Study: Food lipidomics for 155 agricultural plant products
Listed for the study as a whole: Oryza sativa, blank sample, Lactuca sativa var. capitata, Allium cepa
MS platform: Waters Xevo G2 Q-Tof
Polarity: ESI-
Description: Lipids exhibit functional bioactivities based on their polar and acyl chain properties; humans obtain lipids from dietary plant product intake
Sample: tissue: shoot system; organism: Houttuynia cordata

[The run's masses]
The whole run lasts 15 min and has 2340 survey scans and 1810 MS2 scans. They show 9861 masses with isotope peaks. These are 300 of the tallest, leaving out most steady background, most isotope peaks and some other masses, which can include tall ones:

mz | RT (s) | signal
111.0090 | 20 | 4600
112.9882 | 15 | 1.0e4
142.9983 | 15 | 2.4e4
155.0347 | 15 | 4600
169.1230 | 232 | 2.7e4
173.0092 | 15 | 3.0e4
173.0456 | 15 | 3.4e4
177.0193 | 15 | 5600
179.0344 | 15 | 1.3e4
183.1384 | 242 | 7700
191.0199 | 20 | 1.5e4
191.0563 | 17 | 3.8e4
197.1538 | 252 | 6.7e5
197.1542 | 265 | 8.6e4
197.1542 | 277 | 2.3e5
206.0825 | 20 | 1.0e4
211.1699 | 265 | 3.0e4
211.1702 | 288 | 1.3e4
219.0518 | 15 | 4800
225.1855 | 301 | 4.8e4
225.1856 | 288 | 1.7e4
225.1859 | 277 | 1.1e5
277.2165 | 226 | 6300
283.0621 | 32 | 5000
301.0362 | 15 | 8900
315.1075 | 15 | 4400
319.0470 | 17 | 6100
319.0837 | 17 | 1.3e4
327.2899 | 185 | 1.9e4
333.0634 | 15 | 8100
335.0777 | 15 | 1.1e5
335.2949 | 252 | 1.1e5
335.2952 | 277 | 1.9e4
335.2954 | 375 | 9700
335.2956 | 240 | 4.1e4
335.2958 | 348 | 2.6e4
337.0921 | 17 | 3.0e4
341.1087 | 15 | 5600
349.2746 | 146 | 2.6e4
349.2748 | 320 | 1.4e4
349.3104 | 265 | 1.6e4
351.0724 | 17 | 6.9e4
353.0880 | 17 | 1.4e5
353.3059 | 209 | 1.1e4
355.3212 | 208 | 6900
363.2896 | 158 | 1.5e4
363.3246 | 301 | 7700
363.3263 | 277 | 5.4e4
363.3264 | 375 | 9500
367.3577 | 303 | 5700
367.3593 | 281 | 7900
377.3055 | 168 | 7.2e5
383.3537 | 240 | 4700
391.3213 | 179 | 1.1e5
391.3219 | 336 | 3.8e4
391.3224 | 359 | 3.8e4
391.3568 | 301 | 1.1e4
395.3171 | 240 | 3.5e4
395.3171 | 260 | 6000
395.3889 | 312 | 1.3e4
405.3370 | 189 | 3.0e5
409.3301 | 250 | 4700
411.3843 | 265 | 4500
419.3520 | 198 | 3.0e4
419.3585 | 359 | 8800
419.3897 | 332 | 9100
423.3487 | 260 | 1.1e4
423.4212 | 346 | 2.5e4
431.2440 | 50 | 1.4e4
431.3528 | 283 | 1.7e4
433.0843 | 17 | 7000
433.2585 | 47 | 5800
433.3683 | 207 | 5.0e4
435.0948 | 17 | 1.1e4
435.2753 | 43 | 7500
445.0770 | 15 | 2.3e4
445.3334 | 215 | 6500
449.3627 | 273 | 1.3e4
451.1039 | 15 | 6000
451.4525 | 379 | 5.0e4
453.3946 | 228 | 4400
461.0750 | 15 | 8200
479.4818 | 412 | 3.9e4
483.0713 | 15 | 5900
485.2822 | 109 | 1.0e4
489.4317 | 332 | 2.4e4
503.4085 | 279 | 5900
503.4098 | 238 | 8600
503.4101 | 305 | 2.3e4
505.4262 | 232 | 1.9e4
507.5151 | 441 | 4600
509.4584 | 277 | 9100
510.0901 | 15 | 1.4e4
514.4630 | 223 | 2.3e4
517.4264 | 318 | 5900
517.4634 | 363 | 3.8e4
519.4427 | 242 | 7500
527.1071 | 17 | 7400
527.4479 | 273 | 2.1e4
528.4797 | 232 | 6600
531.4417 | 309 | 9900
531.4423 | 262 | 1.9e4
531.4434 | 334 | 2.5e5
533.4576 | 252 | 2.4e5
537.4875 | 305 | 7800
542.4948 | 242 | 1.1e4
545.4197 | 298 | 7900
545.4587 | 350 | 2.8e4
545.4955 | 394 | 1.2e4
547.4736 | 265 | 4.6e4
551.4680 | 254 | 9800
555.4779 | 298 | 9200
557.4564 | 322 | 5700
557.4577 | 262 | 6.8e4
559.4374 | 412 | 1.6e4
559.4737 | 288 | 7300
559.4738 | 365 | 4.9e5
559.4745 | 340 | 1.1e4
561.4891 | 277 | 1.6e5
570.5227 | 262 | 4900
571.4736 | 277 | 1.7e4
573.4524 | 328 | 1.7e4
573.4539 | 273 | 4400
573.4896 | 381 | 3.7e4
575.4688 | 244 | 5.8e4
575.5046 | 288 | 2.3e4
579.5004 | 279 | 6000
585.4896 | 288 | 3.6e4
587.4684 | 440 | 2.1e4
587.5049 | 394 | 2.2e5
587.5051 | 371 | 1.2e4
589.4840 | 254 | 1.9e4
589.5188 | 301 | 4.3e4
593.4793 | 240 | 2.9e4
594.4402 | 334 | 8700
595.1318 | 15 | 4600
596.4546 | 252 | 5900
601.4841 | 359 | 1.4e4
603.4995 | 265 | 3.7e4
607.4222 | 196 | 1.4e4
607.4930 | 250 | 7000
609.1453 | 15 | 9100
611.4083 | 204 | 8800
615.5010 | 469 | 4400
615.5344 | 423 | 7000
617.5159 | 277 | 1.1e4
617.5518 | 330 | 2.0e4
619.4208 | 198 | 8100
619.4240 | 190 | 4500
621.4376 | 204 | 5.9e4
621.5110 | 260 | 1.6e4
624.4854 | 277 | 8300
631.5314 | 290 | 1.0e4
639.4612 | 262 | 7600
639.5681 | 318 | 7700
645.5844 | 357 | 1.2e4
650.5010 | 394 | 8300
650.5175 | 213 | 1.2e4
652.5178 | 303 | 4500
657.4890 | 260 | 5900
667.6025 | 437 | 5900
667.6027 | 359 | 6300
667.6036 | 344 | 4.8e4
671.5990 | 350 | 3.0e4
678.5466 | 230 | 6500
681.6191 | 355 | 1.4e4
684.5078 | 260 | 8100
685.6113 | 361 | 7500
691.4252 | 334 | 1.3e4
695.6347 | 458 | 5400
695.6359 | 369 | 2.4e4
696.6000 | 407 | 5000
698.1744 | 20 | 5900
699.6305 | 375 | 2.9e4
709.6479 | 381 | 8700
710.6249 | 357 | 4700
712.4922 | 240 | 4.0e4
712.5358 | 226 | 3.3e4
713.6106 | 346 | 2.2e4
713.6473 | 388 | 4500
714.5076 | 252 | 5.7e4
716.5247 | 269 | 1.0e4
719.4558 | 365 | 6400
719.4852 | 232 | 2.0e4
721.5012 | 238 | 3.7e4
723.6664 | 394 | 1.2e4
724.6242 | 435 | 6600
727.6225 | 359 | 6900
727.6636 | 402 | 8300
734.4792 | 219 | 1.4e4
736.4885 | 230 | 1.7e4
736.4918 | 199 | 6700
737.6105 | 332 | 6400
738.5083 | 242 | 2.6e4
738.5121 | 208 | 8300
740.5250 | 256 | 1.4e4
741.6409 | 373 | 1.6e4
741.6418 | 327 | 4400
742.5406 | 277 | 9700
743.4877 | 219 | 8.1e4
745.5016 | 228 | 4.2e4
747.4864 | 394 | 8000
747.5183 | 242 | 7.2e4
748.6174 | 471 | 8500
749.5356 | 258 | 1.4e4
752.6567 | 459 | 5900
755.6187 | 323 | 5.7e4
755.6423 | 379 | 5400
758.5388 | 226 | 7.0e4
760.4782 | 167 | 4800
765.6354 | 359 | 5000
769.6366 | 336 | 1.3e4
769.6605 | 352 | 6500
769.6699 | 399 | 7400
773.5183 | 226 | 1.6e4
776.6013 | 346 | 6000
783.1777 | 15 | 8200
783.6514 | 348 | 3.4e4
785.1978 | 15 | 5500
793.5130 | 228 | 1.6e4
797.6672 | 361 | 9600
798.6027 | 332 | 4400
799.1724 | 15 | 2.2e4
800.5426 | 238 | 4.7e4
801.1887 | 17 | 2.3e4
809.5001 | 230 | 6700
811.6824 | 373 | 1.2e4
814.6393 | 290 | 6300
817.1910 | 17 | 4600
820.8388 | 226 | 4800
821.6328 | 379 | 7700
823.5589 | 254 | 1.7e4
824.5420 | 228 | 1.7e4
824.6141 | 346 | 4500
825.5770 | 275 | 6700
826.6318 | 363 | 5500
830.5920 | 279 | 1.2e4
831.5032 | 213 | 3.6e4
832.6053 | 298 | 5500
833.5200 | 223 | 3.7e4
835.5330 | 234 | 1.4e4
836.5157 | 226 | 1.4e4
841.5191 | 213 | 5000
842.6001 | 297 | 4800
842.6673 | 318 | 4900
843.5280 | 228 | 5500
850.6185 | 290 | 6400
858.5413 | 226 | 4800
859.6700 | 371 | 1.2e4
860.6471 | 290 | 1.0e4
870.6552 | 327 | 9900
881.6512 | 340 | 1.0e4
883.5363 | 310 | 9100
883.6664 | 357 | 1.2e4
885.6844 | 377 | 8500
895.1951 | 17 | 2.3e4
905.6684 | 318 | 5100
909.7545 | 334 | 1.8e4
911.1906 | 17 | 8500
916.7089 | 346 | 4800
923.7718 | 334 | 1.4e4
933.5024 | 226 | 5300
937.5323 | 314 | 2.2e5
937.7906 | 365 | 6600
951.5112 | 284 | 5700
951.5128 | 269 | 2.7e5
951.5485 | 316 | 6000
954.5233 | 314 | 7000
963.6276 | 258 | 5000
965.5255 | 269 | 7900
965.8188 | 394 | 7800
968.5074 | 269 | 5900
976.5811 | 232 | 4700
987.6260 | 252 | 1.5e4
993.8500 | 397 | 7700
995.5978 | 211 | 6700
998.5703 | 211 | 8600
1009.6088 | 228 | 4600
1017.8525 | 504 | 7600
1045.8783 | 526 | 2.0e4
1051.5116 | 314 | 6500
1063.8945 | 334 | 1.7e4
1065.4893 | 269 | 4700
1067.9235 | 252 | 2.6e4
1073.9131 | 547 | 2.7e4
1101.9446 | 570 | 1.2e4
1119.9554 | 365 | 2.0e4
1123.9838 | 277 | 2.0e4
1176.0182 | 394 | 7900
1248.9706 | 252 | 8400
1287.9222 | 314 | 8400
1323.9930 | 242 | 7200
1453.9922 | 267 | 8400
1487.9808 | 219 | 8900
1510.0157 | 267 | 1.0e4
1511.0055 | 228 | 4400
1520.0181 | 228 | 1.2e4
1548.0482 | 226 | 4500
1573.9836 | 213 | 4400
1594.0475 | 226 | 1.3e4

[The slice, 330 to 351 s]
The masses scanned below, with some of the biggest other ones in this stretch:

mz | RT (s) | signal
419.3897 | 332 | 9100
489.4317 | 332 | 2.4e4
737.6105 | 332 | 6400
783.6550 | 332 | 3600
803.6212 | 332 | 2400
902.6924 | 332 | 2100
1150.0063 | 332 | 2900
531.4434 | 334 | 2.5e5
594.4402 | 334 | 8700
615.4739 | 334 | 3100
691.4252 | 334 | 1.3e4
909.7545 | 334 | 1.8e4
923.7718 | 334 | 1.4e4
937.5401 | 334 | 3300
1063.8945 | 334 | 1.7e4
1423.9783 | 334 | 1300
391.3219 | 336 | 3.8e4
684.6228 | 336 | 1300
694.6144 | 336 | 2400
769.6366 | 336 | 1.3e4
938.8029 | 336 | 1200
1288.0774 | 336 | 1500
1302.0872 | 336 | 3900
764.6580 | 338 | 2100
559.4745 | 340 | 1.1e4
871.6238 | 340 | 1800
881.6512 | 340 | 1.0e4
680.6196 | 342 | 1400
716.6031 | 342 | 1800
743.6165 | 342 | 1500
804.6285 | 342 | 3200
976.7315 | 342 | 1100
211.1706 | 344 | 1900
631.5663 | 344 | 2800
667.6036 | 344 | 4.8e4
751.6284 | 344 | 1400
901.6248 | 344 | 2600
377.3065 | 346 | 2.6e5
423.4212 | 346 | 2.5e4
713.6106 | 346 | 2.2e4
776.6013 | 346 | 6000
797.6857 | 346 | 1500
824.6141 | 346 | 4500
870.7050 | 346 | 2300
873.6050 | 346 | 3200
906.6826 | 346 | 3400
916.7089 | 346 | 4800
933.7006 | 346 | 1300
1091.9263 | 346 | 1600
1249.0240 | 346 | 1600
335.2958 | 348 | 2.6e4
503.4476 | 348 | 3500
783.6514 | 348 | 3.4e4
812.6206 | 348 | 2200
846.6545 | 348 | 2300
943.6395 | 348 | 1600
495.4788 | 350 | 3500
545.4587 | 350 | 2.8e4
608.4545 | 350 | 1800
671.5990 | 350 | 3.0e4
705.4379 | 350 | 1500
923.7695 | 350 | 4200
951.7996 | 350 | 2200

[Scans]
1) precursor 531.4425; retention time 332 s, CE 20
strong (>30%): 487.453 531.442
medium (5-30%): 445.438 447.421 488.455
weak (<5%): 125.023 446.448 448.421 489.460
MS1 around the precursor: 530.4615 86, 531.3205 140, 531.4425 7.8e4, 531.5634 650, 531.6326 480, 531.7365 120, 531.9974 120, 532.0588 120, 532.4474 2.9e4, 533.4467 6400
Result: Ion C34H59O4-, likely [M-H]- of C34H60O4; structure open. Estimated probability 0.90. Class: Organooxygen compounds.
Candidates for C34H60O4 [M-H]-, with the chance of each: CCCCCCCCCCCCCCCCCCCCCCCCCCCC(=O)c1c(O)cc(O)cc1O (in silico), p=11%; not listed, p=89%
Assigned peaks: 531.442 precursor; 487.453 C33H59O2- (loss of CO2); 447.421 C30H55O2- (loss of C4H4O2); 445.438 C31H57O- (loss of C3H2O3); 125.023 C6H5O3-

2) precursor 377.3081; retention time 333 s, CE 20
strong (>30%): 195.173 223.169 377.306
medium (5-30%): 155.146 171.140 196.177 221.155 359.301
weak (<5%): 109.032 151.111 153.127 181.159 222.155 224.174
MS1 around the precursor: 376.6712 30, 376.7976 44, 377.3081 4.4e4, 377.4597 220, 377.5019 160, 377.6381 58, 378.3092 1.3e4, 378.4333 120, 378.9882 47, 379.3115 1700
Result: Ion formula probably C24H41O3-. A better scan would help confirm this.

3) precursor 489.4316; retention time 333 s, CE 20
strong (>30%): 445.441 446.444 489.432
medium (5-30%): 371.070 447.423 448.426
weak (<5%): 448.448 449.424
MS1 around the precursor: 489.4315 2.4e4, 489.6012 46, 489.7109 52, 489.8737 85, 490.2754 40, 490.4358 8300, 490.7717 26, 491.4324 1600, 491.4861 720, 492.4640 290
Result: Ion C32H57O3-, likely [M-H]- of C32H58O3; structure open. Estimated probability 0.99. Class: Pyrans.
Candidates for C32H58O3 [M-H]-, with the chance of each: CCCCCCCCCCCCCCCCCCCCCCCCCCCc1cc(O)cc(=O)o1 (in silico), p=15%; isotenuifolide, C=C1OC(=O)C(=CCCCCCCCCCCCCCCCCCCCCCCCCCC)C1O, p=3%; not listed, p=82%
Assigned peaks: 489.432 precursor; 447.423 C30H55O2- (loss of C2H2O); 445.441 C31H57O- (loss of CO2)

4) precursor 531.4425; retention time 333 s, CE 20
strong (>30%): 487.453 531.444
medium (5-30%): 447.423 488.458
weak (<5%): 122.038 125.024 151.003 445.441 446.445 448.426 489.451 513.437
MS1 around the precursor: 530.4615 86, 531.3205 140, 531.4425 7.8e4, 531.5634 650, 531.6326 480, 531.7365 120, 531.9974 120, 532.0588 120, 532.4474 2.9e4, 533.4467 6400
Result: Ion C34H59O4-, likely [M-H]- of C34H60O4; structure open. Estimated probability 0.90. Class: Organooxygen compounds.
Candidates for C34H60O4 [M-H]-, with the chance of each: CCCCCCCCCCCCCCCCCCCCCCCCCCCC(=O)c1c(O)cc(O)cc1O (in silico), p=11%; not listed, p=89%
Assigned peaks: 531.444 precursor; 487.453 C33H59O2- (loss of CO2); 447.423 C30H55O2- (loss of C4H4O2); 445.441 C31H57O- (loss of C3H2O3); 125.024 C6H5O3-

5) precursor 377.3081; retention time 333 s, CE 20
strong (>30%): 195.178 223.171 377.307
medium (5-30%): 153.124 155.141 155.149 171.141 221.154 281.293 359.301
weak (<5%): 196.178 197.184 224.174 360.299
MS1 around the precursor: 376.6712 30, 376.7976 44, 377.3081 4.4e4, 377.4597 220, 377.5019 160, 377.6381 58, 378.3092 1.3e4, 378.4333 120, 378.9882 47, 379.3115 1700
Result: Composition C24H41O3-; not identified further. A better scan would help confirm this.

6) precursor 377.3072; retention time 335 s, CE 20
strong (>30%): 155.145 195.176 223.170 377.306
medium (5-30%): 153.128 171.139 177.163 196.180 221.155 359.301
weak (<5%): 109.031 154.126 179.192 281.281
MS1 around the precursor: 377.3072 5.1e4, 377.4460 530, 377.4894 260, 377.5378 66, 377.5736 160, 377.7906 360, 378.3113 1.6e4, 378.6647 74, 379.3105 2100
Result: Composition C24H41O3-; not identified further. Estimated probability 0.94.
Assigned peaks: 377.306 precursor; 223.170 C14H23O2- (loss of C10H18O); 221.155 C14H21O2- (loss of C10H20O); 195.176 C13H23O- (loss of C11H18O2); 171.139 C10H19O2-; 155.145 C10H19O-; 153.128 C10H17O-

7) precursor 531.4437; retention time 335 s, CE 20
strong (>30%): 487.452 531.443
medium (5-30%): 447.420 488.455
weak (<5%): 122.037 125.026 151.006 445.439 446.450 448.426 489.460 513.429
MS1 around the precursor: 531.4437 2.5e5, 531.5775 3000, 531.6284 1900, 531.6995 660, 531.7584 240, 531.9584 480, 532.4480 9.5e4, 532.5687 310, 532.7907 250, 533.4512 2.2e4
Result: Ion C34H59O4-, likely [M-H]- of C34H60O4; structure open. Estimated probability 0.90. Class: Organooxygen compounds.
Candidates for C34H60O4 [M-H]-, with the chance of each: CCCCCCCCCCCCCCCCCCCCCCCCCCCC(=O)c1c(O)cc(O)cc1O (in silico), p=11%; not listed, p=89%
Assigned peaks: 531.443 precursor; 487.452 C33H59O2- (loss of CO2); 447.420 C30H55O2- (loss of C4H4O2); 445.439 C31H57O- (loss of C3H2O3)

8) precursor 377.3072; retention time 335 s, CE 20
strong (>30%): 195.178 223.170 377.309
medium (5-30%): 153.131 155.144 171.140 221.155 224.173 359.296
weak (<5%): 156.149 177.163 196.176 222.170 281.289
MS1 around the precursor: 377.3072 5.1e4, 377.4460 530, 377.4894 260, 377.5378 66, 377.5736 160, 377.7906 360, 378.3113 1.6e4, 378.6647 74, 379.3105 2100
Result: Precursor loses H2O to 359.296. Low-mass fragments fit 171.140 C10H19O2-, 155.144 C10H19O-. No confident formula. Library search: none.

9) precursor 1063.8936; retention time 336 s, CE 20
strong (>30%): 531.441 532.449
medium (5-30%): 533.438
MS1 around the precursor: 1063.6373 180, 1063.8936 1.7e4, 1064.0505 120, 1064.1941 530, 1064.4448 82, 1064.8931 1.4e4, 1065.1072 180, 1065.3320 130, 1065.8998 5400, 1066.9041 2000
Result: Appears at about the same time as scan 1, and the two masses fit one molecule, C34H60O4, as [M-H]- there and [2M-H]- here. So this ion is probably C68H119O8-.

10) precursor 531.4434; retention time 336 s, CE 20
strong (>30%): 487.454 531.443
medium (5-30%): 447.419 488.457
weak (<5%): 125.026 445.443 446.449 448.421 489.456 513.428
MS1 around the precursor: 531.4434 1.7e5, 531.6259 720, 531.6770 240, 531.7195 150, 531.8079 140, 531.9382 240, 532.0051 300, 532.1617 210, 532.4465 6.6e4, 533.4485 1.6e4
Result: Ion C34H59O4-, likely [M-H]- of C34H60O4; structure open. Estimated probability 0.90. Class: Organooxygen compounds.
Candidates for C34H60O4 [M-H]-, with the chance of each: CCCCCCCCCCCCCCCCCCCCCCCCCCCC(=O)c1c(O)cc(O)cc1O (in silico), p=11%; not listed, p=89%
Assigned peaks: 531.443 precursor; 487.454 C33H59O2- (loss of CO2); 447.419 C30H55O2- (loss of C4H4O2); 445.443 C31H57O- (loss of C3H2O3)

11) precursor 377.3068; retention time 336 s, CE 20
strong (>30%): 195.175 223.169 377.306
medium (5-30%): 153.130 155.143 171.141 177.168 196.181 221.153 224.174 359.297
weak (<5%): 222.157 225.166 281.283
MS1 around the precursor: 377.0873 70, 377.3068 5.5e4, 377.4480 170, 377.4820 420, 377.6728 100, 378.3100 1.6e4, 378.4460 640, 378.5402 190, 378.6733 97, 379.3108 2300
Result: Ion formula probably C24H41O3-. A better scan would help confirm this. Estimated probability 0.84.
Assigned peaks: 377.306 precursor; 359.297 C24H39O2- (loss of H2O); 281.283 C19H37O- (loss of C5H4O2); 223.169 C14H23O2- (loss of C10H18O); 221.153 C14H21O2- (loss of C10H20O); 195.175 C13H23O- (loss of C11H18O2); 155.143 C10H19O-

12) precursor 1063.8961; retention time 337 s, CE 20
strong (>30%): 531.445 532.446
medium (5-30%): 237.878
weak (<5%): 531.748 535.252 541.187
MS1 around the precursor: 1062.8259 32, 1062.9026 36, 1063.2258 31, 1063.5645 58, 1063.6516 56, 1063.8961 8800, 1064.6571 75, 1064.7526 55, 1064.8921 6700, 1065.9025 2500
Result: Appears at about the same time as scan 1, and the two masses fit one molecule, C34H60O4, as [M-H]- there and [2M-H]- here. That would make the ion C68H119O8-.

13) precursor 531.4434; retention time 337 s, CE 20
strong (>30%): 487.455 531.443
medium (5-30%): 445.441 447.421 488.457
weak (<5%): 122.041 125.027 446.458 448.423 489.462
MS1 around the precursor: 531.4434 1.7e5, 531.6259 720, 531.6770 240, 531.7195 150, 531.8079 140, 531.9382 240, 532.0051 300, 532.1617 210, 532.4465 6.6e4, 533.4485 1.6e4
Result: Precursor loses CO2 to 487.455, C3H2O3 to 445.441. No confident formula. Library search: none.

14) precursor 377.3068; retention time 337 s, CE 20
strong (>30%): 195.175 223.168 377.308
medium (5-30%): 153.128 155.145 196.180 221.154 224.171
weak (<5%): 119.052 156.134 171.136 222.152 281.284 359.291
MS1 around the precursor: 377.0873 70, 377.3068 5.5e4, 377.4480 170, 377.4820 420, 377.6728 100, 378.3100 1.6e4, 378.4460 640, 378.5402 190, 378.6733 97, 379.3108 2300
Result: Ion formula probably C24H41O3-. A better scan would help confirm this.

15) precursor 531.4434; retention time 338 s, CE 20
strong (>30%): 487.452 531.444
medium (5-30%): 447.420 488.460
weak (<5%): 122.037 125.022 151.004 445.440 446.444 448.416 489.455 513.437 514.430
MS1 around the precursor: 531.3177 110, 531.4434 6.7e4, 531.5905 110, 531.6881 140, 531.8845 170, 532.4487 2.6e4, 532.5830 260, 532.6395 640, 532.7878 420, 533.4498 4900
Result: Ion C34H59O4-, likely [M-H]- of C34H60O4; structure open. Estimated probability 0.90. Class: Organooxygen compounds.
Candidates for C34H60O4 [M-H]-, with the chance of each: CCCCCCCCCCCCCCCCCCCCCCCCCCCC(=O)c1c(O)cc(O)cc1O (in silico), p=11%; not listed, p=89%
Assigned peaks: 531.444 precursor; 487.452 C33H59O2- (loss of CO2); 447.420 C30H55O2- (loss of C4H4O2); 445.440 C31H57O- (loss of C3H2O3)

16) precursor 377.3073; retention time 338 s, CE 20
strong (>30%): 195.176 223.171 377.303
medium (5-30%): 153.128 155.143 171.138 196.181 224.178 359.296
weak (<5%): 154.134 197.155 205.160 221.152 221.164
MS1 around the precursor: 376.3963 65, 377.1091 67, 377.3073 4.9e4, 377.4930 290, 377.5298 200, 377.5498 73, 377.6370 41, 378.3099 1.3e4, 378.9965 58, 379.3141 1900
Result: Ion formula probably C24H41O3-. Estimated probability 0.85.
Assigned peaks: 377.303 precursor; 359.296 C24H39O2- (loss of H2O); 223.171 C14H23O2- (loss of C10H18O); 205.160 C14H21O- (loss of C10H20O2); 197.155 C12H21O2- (loss of C12H20O); 195.176 C13H23O- (loss of C11H18O2); 171.138 C10H19O2-; 155.143 C10H19O-; 153.128 C10H17O-

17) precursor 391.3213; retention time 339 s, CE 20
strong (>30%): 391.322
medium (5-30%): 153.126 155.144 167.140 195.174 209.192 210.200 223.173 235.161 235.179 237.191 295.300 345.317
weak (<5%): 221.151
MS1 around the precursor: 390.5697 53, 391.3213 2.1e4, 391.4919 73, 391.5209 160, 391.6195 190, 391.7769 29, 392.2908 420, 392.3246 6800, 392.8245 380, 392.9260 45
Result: Ion formula probably C25H43O3-.

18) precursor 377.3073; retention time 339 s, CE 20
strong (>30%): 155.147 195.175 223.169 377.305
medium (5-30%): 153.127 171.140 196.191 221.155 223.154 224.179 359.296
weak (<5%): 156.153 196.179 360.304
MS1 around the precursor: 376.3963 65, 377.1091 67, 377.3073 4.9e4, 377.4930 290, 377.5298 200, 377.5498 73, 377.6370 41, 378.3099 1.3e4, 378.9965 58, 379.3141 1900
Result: Composition C24H41O3-; not identified further. Estimated probability 0.94.
Assigned peaks: 377.305 precursor; 359.296 C24H39O2- (loss of H2O); 223.169 C14H23O2- (loss of C10H18O); 221.155 C14H21O2- (loss of C10H20O); 195.175 C13H23O- (loss of C11H18O2); 171.140 C10H19O2-; 153.127 C10H17O-

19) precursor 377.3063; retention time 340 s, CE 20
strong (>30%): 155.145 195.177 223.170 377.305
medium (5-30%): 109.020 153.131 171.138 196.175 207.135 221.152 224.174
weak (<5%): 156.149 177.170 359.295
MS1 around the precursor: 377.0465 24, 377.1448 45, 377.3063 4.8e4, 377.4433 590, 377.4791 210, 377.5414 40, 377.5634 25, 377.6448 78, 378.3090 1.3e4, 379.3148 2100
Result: Composition C24H41O3-; not identified further. A better scan would help confirm this.

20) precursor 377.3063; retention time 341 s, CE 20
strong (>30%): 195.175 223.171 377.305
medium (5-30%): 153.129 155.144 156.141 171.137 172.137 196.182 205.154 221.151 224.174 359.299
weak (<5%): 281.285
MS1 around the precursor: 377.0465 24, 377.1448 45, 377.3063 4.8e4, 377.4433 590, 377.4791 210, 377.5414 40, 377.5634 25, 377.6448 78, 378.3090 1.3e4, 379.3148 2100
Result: Composition C24H41O3-; not identified further. Estimated probability 0.94.
Assigned peaks: 377.305 precursor; 281.285 C19H37O- (loss of C5H4O2); 223.171 C14H23O2- (loss of C10H18O); 195.175 C13H23O- (loss of C11H18O2); 155.144 C10H19O-; 153.129 C10H17O-

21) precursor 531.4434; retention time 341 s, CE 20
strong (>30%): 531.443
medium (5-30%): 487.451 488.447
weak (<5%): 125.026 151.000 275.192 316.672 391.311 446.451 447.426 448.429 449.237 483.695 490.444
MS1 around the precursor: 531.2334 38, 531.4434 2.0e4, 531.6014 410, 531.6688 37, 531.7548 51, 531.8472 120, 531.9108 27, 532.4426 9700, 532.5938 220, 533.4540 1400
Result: Ion C34H59O4-, likely [M-H]- of C34H60O4; structure open. Estimated probability 0.84. Class: Organooxygen compounds. A better scan would help confirm this.
Assigned peaks: 531.443 precursor; 487.451 C33H59O2- (loss of CO2)

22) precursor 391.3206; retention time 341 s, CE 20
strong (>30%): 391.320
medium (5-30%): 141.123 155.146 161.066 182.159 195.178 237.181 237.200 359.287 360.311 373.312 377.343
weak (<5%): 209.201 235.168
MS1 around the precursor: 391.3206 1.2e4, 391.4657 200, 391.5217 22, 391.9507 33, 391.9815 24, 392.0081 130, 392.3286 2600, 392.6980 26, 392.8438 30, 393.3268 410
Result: Composition C25H43O3-; not identified further. A better scan would help confirm this.

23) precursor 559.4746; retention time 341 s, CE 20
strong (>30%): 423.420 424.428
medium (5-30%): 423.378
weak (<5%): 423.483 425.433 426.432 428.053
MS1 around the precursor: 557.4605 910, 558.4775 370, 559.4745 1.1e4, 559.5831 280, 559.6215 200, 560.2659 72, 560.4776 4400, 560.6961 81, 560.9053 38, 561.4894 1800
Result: Ion C36H63O4-, likely [M-H]- of C36H64O4; structure open. Estimated probability 0.86. Class: Phenols.
Candidates for C36H64O4 [M-H]-, with the chance of each: CCCCCCCCCCCCCCCCCCCCCCCCCCCC(=O)OCCc1ccc(O)c(O)c1 (in silico), p=23%; not listed, p=77%
Assigned peaks: 423.420 C28H55O2- (loss of C8H8O2)

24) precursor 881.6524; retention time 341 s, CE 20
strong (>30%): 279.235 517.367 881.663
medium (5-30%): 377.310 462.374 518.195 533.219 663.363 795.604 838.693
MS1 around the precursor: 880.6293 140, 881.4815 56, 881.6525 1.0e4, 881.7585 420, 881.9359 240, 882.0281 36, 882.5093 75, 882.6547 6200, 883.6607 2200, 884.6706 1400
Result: Ion formula probably C54H89O9-.

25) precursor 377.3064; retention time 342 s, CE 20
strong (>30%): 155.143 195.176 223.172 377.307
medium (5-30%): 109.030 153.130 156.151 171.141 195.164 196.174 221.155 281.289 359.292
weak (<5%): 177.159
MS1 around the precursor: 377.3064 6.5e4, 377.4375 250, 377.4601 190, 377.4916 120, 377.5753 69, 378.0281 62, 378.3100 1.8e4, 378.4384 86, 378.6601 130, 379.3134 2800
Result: Ion formula probably C24H41O3-. A better scan would help confirm this.

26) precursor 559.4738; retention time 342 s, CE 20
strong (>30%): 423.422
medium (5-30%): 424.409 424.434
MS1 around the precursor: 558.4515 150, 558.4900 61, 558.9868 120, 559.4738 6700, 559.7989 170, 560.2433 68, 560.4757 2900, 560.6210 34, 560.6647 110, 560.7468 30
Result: Ion formula probably C36H63O4-. Estimated probability 0.78. Class: Phenols.
Candidates for C36H64O4 [M-H]-, with the chance of each: CCCCCCCCCCCCCCCCCCCCCCCCCCCC(=O)OCCc1ccc(O)c(O)c1 (in silico), p=14%; not listed, p=86%
Assigned peaks: 423.422 C28H55O2- (loss of C8H8O2)

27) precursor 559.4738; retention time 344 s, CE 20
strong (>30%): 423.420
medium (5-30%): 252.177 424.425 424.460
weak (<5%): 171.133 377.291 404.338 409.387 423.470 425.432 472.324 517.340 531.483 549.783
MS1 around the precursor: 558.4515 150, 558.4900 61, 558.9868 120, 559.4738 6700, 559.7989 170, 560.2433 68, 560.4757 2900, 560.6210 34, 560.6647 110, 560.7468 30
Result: Ion formula probably C36H63O4-. A better scan would help confirm this. Estimated probability 0.76.
Candidates for C36H64O4 [M-H]-, with the chance of each: CCCCCCCCCCCCCCCCCCCCCCCCCCCC(=O)OCCc1ccc(O)c(O)c1 (in silico), p=10%; not listed, p=90%
Assigned peaks: 423.420 C28H55O2- (loss of C8H8O2)

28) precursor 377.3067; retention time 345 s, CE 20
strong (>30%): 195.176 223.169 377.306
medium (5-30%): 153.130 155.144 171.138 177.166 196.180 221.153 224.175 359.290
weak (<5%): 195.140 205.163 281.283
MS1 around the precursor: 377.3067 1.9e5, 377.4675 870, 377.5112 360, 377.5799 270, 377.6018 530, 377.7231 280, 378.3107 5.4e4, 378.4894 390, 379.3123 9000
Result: Ion formula probably C24H41O3-. A better scan would help confirm this. Estimated probability 0.84.
Assigned peaks: 377.306 precursor; 281.283 C19H37O- (loss of C5H4O2); 223.169 C14H23O2- (loss of C10H18O); 195.176 C13H23O- (loss of C11H18O2); 155.144 C10H19O-

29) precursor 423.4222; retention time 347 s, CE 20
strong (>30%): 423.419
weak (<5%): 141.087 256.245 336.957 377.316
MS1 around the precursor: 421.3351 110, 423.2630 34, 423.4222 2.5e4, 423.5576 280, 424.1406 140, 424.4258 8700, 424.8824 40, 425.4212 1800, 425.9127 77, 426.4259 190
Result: Ion formula probably C28H55O2-. A better scan would help confirm this.

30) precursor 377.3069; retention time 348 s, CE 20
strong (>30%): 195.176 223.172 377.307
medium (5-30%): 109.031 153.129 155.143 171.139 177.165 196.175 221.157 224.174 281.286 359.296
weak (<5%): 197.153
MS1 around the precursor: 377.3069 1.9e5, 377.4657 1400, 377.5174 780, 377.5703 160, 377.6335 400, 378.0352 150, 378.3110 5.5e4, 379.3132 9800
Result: Ion formula probably C24H41O3-. A better scan would help confirm this. Estimated probability 0.84.
Assigned peaks: 377.307 precursor; 359.296 C24H39O2- (loss of H2O); 281.286 C19H37O- (loss of C5H4O2); 195.176 C13H23O- (loss of C11H18O2); 177.165 C13H21-; 171.139 C10H19O2-; 155.143 C10H19O-; 153.129 C10H17O-

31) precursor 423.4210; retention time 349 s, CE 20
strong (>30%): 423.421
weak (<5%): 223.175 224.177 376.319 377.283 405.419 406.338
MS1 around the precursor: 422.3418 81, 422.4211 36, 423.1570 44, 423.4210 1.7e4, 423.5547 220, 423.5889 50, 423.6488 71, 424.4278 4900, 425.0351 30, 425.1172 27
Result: Ion formula probably C28H55O2-.

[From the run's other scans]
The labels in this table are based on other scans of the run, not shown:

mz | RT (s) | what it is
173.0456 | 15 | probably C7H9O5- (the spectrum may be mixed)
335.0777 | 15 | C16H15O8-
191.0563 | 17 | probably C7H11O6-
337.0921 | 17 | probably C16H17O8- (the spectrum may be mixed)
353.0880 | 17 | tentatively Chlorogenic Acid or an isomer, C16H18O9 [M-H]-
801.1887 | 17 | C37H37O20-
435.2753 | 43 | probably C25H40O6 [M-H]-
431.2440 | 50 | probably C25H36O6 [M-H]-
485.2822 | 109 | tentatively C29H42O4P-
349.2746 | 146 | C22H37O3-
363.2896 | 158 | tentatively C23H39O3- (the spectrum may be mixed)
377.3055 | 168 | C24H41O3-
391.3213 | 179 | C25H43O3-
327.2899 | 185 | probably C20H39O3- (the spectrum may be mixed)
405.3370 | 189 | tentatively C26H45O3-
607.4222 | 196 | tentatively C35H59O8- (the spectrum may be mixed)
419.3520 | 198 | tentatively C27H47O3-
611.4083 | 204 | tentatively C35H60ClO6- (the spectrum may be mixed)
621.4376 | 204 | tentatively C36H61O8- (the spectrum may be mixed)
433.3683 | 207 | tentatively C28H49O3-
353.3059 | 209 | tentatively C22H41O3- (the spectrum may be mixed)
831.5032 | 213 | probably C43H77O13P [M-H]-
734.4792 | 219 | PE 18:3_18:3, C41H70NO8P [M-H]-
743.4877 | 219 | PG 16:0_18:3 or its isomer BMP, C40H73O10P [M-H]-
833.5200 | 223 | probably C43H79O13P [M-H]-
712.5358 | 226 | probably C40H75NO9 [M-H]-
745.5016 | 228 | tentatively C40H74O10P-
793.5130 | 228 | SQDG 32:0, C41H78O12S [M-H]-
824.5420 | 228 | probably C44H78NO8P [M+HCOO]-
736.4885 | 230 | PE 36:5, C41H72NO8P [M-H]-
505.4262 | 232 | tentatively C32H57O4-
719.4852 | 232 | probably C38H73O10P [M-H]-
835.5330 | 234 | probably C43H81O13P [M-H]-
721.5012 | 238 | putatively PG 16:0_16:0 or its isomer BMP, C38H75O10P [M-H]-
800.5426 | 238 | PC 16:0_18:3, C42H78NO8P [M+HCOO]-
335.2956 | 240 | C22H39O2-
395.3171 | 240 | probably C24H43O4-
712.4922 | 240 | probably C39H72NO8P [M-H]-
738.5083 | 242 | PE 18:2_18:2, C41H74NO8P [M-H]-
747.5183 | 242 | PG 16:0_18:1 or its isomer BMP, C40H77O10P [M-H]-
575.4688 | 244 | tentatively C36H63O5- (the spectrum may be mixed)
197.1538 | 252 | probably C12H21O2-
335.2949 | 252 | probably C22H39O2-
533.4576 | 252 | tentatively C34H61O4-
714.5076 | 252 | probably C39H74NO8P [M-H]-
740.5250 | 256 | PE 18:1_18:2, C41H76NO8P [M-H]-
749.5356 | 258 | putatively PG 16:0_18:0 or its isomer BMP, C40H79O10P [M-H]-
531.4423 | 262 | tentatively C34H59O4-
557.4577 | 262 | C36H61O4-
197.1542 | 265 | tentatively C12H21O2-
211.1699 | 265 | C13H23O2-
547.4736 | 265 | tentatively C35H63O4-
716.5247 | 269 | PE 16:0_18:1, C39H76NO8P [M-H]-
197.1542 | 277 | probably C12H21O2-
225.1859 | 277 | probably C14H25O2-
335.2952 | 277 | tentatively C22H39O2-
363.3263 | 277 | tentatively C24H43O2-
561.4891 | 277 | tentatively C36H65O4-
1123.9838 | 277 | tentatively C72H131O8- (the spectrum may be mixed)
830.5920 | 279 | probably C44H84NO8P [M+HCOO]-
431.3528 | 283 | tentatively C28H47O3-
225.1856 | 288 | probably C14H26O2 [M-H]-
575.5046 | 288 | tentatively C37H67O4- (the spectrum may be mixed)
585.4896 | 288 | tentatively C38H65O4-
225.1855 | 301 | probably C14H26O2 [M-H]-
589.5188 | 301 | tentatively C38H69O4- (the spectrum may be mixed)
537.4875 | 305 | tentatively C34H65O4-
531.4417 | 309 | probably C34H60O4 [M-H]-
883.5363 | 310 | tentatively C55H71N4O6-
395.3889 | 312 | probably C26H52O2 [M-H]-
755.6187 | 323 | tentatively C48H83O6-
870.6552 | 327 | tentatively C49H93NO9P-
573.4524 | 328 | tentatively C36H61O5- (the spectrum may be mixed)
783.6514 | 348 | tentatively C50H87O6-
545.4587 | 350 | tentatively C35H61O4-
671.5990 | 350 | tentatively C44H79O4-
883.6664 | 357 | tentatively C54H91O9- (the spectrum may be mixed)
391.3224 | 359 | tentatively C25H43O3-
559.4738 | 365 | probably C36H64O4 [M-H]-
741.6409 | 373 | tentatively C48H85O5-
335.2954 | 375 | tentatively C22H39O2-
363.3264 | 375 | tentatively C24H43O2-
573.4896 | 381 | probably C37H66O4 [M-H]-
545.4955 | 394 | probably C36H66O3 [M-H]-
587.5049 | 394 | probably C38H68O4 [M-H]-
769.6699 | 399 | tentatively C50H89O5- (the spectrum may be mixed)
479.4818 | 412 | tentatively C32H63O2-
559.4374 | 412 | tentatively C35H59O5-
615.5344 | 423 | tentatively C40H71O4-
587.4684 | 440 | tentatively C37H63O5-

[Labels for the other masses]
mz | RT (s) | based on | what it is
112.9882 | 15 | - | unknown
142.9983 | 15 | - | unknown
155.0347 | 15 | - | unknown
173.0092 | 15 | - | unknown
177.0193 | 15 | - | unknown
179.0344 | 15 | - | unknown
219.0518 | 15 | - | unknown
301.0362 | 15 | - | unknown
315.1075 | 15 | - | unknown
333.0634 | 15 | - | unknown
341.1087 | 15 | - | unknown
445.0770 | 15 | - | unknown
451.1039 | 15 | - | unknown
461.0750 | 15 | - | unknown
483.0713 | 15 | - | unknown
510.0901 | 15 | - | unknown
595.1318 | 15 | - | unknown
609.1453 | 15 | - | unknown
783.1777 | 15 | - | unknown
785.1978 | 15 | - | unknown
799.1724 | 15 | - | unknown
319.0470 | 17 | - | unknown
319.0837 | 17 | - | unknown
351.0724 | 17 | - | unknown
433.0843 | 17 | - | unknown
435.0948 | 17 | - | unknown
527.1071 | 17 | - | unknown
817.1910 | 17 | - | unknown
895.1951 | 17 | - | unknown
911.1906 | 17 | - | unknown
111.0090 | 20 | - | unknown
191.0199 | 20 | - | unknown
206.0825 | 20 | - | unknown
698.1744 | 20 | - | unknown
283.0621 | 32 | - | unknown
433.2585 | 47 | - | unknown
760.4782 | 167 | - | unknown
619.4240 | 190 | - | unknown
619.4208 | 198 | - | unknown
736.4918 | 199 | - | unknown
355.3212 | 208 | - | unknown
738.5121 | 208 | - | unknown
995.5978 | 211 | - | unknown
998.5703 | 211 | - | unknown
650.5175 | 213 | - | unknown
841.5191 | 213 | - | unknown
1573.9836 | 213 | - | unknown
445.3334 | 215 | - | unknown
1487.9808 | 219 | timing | probably [2M-H]- of the molecule that gives 743.4877 (PG 16:0_18:3 or its isomer BMP)
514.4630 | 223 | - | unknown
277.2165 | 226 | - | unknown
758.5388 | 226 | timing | probably [M+HCOO]- of the molecule that gives 712.5358 (C40H75NO9)
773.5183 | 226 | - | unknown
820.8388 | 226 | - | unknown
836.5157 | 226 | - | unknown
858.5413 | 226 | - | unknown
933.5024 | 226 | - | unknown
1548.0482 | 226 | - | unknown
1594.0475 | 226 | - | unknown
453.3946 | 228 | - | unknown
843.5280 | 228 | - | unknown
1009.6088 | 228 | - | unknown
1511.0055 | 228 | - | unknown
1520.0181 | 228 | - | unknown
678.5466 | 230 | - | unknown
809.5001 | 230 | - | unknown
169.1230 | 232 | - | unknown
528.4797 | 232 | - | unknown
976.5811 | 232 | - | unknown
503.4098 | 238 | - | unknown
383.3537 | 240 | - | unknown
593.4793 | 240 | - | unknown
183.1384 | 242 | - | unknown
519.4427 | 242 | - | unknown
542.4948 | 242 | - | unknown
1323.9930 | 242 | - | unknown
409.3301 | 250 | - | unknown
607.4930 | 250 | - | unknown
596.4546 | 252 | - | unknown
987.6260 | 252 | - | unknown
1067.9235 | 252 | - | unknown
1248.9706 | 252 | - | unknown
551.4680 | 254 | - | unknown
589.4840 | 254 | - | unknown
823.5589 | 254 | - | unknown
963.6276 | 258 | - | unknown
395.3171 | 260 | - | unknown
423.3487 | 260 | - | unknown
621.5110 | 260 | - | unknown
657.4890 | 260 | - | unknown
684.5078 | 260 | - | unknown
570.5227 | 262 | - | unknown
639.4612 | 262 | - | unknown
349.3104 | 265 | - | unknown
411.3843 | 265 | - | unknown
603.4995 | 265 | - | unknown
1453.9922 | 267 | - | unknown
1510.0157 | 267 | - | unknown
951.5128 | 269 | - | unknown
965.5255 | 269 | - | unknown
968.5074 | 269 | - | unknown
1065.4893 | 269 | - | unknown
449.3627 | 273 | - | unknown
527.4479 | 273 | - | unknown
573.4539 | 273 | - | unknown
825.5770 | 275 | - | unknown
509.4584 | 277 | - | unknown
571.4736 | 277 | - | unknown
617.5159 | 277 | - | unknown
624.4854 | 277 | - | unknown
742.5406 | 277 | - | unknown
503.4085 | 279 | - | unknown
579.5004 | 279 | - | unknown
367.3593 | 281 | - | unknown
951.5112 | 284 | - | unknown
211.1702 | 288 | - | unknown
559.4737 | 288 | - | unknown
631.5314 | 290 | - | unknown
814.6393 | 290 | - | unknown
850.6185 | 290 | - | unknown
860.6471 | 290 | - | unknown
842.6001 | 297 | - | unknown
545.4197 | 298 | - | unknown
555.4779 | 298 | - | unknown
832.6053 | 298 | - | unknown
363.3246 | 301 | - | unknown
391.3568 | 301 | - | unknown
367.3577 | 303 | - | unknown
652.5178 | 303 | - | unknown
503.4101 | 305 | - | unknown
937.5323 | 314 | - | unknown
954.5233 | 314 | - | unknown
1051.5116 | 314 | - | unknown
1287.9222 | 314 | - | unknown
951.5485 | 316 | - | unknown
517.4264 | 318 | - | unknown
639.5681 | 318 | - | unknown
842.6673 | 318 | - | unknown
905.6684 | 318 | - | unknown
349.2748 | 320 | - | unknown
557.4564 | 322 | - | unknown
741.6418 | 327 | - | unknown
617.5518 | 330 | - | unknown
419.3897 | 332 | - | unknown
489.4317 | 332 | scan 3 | probably C32H58O3 [M-H]-
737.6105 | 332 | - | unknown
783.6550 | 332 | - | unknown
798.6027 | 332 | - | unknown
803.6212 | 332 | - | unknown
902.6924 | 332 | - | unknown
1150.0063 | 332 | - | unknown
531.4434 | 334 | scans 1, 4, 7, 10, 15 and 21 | probably C34H60O4 [M-H]-
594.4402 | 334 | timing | probably [M+NO3]- of the molecule that gives 531.4434 (C34H60O4)
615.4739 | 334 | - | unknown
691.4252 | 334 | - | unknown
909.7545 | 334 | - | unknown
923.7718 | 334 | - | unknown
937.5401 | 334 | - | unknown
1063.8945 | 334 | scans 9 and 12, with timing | probably [2M-H]- of the molecule that gives 531.4434 (C34H60O4)
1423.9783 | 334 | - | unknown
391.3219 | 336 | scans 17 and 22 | tentatively C25H43O3-
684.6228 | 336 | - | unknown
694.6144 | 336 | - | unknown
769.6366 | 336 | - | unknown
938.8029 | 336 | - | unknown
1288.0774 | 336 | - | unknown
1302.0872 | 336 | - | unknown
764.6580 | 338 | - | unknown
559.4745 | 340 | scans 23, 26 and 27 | probably C36H64O4 [M-H]-
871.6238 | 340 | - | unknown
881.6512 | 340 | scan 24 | tentatively C54H89O9-
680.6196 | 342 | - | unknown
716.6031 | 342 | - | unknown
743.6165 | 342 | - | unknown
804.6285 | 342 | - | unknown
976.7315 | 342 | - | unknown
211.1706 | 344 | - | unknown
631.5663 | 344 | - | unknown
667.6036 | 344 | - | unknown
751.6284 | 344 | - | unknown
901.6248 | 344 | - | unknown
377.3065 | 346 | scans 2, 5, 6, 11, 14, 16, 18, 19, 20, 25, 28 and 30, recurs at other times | tentatively C24H41O3- (perhaps background, or a peak's tail)
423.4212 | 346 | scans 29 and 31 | tentatively C28H55O2-
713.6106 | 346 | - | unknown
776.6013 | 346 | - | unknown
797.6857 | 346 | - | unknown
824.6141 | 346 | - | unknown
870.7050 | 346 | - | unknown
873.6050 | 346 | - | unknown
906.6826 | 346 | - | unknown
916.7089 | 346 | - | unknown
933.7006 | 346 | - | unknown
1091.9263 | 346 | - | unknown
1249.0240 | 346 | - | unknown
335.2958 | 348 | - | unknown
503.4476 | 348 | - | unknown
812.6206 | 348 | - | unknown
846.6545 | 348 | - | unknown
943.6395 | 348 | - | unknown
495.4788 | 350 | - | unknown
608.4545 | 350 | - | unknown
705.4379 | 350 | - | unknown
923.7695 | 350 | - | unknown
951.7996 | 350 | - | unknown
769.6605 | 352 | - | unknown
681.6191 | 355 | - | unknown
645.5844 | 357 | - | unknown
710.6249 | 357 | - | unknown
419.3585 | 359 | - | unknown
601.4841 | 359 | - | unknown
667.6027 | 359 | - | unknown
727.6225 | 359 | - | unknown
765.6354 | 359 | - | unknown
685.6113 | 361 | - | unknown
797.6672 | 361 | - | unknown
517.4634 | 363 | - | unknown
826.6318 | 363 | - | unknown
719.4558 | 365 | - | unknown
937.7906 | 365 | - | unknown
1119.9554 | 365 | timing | probably [2M-H]- of the molecule that gives 559.4738 (C36H64O4)
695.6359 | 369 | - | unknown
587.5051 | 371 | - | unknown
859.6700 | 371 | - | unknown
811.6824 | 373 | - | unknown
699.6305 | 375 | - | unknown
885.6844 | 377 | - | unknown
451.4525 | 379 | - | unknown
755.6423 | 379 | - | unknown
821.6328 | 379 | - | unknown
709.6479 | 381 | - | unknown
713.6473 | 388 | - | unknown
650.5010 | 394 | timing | probably [M+NO3]- of the molecule that gives 587.5049 (C38H68O4)
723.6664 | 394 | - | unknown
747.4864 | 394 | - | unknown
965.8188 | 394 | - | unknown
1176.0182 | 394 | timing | probably [2M-H]- of the molecule that gives 587.5049 (C38H68O4)
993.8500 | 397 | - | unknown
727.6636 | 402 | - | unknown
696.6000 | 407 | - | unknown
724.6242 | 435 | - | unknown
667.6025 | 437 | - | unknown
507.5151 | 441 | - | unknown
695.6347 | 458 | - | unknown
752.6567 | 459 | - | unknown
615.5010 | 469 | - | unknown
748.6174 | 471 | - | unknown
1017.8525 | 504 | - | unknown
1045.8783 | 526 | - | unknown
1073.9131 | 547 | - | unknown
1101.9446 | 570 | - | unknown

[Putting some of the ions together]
- At 219 s, 2 masses probably come from one molecule, PG 16:0_18:3 or its isomer BMP (C40H73O10P): 743.4877 [M-H]- and 1487.9808 [2M-H]-.
- At 226 s, 2 masses probably come from one molecule, C40H75NO9: 712.5358 [M-H]- and 758.5388 [M+HCOO]-.
- At 334 s, 3 masses probably come from one molecule, C34H60O4: 531.4434 [M-H]-, 594.4402 [M+NO3]- and 1063.8945 [2M-H]-.
- At 365 s, 2 masses probably come from one molecule, C36H64O4: 559.4738 [M-H]- and 1119.9554 [2M-H]-.
- At 394 s, 3 masses probably come from one molecule, C38H68O4: 587.5049 [M-H]-, 650.5010 [M+NO3]- and 1176.0182 [2M-H]-.